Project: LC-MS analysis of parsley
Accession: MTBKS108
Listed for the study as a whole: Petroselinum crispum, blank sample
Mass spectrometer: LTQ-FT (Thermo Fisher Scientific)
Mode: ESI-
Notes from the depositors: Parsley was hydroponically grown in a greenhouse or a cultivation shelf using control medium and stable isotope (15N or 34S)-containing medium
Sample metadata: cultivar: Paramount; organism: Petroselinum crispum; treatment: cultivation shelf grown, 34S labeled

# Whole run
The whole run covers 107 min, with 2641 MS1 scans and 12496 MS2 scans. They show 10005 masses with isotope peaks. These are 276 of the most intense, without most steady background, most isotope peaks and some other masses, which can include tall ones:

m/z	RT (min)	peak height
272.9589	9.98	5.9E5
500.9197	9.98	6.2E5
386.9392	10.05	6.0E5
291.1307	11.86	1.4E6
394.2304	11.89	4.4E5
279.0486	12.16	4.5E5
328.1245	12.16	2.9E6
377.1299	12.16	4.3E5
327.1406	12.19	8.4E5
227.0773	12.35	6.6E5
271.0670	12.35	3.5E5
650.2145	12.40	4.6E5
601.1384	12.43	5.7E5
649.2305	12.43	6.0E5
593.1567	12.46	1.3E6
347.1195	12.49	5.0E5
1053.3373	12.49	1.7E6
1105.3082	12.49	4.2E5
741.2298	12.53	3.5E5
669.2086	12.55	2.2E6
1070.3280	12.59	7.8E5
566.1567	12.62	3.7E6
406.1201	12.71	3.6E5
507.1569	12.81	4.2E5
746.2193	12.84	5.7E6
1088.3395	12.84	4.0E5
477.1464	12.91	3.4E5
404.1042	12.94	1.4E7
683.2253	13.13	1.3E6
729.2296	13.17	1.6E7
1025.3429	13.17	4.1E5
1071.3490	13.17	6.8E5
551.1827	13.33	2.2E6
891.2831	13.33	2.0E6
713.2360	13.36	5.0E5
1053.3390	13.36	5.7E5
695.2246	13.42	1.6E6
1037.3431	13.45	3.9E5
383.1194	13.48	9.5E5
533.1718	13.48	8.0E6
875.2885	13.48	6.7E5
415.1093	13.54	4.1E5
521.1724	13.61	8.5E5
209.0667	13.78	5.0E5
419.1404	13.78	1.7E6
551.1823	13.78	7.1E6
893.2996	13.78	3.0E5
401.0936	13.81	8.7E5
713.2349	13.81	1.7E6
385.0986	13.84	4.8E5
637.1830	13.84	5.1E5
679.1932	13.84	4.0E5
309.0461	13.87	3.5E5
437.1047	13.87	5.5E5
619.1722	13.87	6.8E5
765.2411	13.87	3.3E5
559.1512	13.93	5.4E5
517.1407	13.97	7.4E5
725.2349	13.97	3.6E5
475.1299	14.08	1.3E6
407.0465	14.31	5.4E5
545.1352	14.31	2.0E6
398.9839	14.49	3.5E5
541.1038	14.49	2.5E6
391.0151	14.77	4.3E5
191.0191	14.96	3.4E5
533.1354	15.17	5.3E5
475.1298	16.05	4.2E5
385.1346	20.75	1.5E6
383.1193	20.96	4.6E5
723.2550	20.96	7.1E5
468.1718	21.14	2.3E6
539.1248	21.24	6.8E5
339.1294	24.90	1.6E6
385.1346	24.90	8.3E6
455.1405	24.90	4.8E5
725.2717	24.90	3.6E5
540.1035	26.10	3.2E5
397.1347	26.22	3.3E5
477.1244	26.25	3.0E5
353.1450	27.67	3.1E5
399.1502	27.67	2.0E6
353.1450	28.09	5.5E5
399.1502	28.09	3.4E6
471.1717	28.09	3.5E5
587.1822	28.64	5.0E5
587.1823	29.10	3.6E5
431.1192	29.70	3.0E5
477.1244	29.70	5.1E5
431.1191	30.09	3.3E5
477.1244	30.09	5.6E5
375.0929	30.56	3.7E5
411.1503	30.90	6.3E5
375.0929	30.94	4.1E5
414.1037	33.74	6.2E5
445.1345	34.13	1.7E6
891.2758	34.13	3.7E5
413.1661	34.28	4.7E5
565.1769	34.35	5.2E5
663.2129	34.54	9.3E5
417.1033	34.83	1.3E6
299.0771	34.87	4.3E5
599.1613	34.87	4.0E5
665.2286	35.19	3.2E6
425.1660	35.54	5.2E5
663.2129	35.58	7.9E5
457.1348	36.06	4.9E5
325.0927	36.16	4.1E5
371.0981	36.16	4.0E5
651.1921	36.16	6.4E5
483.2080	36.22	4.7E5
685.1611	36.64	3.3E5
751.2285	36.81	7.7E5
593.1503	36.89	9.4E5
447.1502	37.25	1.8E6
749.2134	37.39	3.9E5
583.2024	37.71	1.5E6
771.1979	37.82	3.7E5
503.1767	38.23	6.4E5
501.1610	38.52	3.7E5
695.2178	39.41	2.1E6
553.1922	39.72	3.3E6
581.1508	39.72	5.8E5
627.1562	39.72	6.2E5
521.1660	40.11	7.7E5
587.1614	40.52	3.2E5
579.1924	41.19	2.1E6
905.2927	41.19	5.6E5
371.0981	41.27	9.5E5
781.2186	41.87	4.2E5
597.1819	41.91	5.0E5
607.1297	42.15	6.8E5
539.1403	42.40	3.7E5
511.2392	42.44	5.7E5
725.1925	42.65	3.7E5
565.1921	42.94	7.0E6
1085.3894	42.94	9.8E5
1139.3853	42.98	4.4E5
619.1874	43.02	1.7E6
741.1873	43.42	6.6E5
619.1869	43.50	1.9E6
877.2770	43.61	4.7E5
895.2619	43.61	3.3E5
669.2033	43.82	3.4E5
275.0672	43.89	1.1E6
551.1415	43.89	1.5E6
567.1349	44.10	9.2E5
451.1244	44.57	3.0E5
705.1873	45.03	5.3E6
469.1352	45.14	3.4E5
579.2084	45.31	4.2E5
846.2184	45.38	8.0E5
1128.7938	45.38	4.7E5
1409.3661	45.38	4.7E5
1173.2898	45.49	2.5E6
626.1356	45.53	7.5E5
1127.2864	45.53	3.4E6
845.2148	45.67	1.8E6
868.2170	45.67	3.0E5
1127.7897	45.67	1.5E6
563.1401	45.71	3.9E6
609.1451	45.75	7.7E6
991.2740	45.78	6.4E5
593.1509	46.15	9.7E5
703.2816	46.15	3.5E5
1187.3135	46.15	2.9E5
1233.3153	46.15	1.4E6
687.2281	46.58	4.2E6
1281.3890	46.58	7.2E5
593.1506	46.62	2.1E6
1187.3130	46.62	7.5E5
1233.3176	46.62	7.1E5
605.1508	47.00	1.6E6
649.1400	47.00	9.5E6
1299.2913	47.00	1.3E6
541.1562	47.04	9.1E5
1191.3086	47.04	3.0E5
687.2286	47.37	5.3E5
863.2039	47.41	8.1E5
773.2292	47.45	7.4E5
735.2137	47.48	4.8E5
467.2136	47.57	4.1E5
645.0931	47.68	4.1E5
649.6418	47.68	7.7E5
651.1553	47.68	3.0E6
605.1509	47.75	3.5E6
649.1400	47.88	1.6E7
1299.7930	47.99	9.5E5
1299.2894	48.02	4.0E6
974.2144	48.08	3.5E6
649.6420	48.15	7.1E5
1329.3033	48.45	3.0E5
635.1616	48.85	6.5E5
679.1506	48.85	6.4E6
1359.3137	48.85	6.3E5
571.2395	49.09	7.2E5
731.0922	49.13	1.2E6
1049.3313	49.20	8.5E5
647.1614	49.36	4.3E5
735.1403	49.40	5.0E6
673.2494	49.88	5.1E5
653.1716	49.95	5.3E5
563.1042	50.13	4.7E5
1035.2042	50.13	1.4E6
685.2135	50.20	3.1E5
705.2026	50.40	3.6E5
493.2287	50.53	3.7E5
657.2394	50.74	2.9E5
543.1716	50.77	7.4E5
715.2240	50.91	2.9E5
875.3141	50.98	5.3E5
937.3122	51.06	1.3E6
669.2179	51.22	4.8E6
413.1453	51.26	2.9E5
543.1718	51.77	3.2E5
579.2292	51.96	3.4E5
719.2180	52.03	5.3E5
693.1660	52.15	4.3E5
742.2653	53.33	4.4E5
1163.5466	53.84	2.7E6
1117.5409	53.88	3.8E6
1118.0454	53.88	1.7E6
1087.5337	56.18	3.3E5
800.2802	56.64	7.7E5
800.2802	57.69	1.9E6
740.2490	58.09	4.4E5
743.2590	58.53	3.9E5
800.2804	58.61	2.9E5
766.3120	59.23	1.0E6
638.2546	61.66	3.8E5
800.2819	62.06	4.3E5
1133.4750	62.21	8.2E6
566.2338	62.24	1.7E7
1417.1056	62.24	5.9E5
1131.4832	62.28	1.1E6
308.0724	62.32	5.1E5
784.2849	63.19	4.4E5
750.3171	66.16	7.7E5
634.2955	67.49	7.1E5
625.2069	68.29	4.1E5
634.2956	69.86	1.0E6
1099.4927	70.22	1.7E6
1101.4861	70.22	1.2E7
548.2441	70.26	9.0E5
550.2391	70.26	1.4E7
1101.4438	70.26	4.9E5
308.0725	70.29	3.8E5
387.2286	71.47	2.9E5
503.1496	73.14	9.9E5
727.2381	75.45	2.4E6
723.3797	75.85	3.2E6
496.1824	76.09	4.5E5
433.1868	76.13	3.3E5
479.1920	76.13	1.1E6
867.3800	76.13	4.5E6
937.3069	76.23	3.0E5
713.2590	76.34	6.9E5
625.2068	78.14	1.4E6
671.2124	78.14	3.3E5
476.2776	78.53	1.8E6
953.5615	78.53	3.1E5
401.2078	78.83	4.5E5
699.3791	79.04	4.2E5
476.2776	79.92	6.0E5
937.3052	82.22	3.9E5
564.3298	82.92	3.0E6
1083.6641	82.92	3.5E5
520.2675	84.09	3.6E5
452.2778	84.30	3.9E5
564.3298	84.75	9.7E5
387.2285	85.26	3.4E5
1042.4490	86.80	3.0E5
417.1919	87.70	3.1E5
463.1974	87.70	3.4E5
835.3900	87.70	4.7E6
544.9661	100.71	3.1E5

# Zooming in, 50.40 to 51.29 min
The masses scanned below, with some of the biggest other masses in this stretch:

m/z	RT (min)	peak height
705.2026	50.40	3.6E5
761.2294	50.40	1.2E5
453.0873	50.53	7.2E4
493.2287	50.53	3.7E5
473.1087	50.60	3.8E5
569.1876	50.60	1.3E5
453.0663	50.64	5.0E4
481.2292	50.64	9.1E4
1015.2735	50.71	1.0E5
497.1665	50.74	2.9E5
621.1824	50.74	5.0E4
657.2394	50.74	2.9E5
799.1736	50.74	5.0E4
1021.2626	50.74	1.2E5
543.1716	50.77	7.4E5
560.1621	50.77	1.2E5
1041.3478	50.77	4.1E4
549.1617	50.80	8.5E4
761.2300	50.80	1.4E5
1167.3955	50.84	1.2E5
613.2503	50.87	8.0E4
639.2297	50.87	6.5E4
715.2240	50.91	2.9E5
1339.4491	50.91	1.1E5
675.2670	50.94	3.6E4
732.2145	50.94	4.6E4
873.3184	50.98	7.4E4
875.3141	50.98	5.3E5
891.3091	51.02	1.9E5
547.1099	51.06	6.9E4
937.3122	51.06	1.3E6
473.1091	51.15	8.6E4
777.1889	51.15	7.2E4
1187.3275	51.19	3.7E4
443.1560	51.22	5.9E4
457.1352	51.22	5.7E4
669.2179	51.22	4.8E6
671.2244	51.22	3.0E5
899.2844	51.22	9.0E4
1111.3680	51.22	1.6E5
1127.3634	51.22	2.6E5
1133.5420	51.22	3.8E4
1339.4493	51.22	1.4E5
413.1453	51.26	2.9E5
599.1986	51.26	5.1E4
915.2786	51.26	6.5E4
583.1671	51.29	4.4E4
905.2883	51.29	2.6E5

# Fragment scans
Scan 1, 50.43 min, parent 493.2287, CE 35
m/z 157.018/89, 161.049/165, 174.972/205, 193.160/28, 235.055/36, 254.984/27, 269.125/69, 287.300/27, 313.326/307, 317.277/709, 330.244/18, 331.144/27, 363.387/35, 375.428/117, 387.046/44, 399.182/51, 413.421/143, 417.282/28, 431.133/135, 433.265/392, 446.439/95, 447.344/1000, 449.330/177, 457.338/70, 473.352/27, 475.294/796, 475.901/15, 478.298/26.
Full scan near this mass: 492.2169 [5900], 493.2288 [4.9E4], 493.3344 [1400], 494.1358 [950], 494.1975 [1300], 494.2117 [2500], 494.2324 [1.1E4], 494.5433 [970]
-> Ion formula probably C22H37O12-. Some main peaks are unassigned, so the spectrum may be mixed.

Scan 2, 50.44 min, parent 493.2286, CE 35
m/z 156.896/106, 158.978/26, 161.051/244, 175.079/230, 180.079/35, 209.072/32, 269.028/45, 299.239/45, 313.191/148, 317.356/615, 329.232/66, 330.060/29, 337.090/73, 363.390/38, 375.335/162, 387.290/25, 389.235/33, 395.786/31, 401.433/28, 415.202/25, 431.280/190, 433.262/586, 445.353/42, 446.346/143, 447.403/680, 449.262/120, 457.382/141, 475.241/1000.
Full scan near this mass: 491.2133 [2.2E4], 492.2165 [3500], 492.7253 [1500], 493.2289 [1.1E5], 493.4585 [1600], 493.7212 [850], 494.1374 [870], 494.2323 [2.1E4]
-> Ion formula probably C22H37O12-. Some main peaks are unassigned, so the spectrum may be mixed.

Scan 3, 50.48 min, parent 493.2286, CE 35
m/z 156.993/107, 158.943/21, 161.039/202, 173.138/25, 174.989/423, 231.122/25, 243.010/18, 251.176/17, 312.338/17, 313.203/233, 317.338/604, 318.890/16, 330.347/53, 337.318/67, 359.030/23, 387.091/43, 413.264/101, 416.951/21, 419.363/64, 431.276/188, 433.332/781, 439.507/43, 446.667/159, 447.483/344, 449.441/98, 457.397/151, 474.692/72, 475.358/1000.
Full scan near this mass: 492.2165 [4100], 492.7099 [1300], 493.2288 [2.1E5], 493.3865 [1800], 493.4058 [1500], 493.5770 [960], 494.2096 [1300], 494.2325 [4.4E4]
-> Ion formula probably C22H37O12-. A better scan would help confirm this. Some main peaks are unassigned, so the spectrum may be mixed.

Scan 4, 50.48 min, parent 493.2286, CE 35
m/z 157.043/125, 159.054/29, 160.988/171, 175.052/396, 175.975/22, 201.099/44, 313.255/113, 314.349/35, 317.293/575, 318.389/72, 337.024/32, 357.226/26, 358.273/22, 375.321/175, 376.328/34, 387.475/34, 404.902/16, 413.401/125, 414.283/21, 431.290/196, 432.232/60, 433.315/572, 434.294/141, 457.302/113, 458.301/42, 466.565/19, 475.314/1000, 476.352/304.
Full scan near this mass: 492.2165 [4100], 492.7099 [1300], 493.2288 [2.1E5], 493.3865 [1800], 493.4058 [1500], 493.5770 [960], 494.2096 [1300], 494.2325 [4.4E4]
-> Ion formula probably C22H37O12-. A better scan would help confirm this. Some main peaks are unassigned, so the spectrum may be mixed.

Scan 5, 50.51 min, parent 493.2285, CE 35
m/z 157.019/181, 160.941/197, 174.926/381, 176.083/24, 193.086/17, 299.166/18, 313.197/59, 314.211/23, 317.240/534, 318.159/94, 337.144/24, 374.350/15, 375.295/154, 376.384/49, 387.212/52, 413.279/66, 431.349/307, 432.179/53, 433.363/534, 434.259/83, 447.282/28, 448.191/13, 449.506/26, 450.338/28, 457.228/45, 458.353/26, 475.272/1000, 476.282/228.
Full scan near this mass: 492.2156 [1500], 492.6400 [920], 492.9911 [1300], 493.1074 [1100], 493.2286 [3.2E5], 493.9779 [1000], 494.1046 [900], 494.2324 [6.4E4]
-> Ion formula probably C22H37O12-. A better scan would help confirm this. Some main peaks are unassigned, so the spectrum may be mixed.

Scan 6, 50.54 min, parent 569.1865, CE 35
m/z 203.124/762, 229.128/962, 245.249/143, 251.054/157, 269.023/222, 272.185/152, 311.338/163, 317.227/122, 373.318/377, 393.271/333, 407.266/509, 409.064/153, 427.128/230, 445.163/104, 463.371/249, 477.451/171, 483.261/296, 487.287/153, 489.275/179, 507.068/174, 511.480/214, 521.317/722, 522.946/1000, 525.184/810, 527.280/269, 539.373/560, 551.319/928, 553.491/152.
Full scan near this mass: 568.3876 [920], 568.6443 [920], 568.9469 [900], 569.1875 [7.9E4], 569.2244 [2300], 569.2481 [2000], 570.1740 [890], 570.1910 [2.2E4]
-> Ion formula probably C26H33O14-. Some main peaks are unassigned, so the spectrum may be mixed.

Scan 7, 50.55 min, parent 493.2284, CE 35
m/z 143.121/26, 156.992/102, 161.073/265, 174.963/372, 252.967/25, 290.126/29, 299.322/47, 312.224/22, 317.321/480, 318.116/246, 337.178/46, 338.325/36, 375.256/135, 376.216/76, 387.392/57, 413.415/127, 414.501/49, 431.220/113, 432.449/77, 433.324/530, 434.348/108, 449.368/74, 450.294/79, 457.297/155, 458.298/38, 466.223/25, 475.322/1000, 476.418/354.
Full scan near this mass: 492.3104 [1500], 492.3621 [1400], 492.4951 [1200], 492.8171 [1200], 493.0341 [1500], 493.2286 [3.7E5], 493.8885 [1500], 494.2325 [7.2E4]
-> Ion formula probably C22H37O12-. A better scan would help confirm this. Some main peaks are unassigned, so the spectrum may be mixed.

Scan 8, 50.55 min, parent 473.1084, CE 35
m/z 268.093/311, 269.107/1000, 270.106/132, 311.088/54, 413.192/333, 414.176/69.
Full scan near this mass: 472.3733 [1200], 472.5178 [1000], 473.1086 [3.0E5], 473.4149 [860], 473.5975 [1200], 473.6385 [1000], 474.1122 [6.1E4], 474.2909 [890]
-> Ion formula C23H21O11-; adduct and structure open. A better scan would help confirm this. Some main peaks are unassigned, so the spectrum may be mixed.

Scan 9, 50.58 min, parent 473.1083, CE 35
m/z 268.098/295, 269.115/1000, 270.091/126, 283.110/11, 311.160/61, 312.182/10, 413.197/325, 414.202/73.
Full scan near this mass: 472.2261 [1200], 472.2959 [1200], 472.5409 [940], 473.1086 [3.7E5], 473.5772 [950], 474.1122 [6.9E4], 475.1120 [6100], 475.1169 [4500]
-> Ion formula C23H21O11-; adduct and structure open. A better scan would help confirm this. Some main peaks are unassigned, so the spectrum may be mixed.

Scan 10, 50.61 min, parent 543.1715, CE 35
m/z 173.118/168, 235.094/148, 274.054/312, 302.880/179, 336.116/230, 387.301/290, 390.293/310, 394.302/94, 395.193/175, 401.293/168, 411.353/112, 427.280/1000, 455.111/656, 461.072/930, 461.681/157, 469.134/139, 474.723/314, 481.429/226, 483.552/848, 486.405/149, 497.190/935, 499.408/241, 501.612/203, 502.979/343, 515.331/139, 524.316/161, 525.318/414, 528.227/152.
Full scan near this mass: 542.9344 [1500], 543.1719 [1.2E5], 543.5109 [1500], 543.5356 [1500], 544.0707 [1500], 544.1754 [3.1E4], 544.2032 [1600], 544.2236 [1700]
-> Ion formula probably C24H31O14-. Some main peaks are unassigned, so the spectrum may be mixed.

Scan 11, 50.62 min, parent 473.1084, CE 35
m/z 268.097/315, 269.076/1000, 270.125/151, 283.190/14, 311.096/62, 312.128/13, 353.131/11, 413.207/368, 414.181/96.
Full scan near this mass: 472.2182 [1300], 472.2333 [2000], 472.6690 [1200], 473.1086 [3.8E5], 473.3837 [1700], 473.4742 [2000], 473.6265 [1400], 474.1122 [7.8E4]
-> Ion formula C23H21O11-; adduct and structure open. A better scan would help confirm this. Some main peaks are unassigned, so the spectrum may be mixed.

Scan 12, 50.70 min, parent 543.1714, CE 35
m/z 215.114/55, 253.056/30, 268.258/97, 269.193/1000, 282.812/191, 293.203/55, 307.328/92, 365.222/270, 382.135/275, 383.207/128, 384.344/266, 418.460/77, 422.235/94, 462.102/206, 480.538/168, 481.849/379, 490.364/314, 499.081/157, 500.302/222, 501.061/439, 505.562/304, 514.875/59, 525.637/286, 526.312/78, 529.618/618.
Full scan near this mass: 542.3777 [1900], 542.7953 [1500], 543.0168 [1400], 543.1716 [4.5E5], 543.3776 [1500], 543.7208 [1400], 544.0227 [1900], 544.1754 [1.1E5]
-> Ion formula probably C24H31O14-. Some main peaks are unassigned, so the spectrum may be mixed.

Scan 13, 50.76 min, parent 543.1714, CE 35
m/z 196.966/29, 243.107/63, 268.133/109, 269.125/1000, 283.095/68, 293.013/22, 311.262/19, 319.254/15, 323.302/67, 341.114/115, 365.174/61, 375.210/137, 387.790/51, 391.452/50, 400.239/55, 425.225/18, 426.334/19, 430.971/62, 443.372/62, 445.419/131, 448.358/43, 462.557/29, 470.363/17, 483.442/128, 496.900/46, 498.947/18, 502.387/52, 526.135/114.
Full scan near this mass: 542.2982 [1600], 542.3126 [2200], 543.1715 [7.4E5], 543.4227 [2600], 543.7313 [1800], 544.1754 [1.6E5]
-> Ion formula probably C24H31O14-.
Assigned peaks:
268.133 C14H20O5-•
269.125 C10H21O8-

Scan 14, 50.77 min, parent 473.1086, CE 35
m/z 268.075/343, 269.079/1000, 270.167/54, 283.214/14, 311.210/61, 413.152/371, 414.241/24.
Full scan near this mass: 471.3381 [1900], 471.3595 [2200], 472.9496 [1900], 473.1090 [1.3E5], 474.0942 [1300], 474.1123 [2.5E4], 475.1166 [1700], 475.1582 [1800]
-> Ion formula C23H21O11-; adduct and structure open. A better scan would help confirm this. Some main peaks are unassigned, so the spectrum may be mixed.

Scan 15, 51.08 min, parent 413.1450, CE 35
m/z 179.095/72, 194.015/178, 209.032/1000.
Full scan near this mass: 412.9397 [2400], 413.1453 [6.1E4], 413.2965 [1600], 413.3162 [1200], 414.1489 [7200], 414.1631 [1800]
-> Ion formula probably C19H25O10-. A better scan would help confirm this.

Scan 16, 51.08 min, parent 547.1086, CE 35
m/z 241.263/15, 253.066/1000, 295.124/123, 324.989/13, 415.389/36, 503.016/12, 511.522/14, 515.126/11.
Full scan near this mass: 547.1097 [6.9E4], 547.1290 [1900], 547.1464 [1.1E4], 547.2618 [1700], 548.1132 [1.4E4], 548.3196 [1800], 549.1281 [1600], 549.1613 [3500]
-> Formula candidates: C29H25O7P2- 0.10. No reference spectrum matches.

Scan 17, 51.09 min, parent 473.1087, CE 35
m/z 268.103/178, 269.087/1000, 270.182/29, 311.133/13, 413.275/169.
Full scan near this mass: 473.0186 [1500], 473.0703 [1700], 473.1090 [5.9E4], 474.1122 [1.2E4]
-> Ion formula C23H21O11-; adduct and structure open. A better scan would help confirm this.

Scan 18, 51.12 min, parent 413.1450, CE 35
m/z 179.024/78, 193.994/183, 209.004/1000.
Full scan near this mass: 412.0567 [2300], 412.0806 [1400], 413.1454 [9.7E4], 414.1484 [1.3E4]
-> Ion formula probably C19H25O10-. A better scan would help confirm this. Some main peaks are unassigned, so the spectrum may be mixed.

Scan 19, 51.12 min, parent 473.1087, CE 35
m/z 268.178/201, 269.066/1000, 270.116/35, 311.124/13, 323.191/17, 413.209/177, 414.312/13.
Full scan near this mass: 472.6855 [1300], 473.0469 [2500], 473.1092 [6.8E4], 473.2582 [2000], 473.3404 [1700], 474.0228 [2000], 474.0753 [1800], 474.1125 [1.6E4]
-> Likely formula C23H22O11 ([M-H]-, ion C23H21O11-). A better scan would help confirm this.
Assigned peaks:
269.066 C12H13O7-

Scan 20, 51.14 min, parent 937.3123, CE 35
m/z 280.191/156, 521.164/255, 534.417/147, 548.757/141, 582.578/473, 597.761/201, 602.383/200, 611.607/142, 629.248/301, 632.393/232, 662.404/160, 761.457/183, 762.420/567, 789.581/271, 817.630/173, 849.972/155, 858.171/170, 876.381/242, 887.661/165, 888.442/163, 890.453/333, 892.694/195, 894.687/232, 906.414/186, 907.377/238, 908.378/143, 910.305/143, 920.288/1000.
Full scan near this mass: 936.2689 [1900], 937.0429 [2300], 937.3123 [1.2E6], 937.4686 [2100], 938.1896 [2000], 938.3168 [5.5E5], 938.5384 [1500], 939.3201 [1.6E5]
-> Losses from the precursor: NH3 to 920.288, HCN to 910.305. Formula: undetermined. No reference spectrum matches.

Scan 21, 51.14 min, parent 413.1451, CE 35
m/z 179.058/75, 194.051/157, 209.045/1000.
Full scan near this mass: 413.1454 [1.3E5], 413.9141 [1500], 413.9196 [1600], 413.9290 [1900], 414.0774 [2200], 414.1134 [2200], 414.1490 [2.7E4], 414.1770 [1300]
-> Ion formula probably C19H25O10-.
Assigned peaks:
209.045 C10H9O5-

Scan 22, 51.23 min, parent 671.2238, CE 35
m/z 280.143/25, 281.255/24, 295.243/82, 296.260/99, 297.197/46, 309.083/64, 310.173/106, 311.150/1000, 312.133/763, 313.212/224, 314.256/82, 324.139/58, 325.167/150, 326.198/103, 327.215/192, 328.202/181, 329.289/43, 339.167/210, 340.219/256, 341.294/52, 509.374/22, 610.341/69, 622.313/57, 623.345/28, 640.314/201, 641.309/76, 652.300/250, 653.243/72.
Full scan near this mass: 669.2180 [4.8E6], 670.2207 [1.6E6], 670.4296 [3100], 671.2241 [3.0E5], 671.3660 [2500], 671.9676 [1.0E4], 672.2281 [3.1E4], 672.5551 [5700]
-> Formula candidates: C36H35N2O11- 0.15. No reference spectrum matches.

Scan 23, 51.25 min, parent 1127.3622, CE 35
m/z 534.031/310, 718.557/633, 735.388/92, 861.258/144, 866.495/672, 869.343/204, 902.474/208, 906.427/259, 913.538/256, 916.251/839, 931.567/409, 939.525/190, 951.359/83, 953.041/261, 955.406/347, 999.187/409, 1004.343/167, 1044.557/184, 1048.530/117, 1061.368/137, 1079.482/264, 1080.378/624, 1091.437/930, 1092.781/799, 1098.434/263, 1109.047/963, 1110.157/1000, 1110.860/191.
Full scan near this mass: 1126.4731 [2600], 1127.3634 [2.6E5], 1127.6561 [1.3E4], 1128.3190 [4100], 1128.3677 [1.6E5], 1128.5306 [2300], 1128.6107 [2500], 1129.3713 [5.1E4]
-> Ion formula probably C54H63O26-. Some main peaks are unassigned, so the spectrum may be mixed.

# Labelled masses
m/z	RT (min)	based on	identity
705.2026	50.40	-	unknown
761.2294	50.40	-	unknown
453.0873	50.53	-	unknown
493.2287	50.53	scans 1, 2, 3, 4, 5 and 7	tentatively C22H37O12- (the spectrum may be mixed)
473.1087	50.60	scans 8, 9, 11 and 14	probably C23H21O11- (the spectrum may be mixed)
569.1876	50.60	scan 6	tentatively C26H33O14- (the spectrum may be mixed)
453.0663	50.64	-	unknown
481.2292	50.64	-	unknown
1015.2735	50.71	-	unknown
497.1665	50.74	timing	probably [M-H]- of the molecule that gives 543.1716 (tentatively C23H30O12)
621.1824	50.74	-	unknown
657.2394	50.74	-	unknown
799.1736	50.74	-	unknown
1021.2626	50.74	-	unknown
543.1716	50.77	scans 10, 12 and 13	tentatively C24H31O14- (the spectrum may be mixed), which with 497.1665 and 560.1621 fits [M+HCOO]- of C23H30O12
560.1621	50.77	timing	probably [M+NO3]- of the molecule that gives 543.1716 (tentatively C23H30O12)
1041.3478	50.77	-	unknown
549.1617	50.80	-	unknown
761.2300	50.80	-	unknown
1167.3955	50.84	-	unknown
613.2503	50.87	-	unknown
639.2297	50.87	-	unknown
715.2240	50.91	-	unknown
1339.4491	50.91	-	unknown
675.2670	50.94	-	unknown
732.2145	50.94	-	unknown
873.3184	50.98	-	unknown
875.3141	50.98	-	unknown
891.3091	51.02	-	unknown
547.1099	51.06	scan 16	unknown
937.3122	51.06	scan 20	unknown
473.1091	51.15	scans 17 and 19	probably C23H22O11 [M-H]-
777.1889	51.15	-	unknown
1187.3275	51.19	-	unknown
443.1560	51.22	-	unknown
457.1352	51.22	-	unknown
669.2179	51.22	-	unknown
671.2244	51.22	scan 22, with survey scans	probably an isotope peak of 669.2179
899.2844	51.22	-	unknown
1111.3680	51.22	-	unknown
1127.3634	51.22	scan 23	tentatively C54H63O26- (the spectrum may be mixed)
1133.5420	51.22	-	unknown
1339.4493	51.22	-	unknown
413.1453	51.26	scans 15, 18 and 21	tentatively C19H25O10-
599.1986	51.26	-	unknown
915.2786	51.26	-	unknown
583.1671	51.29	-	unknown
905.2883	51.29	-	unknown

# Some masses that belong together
- At 50.77 min, 3 masses probably come from one molecule, C23H30O12: 543.1716 [M+HCOO]-, 497.1665 [M-H]- and 560.1621 [M+NO3]-.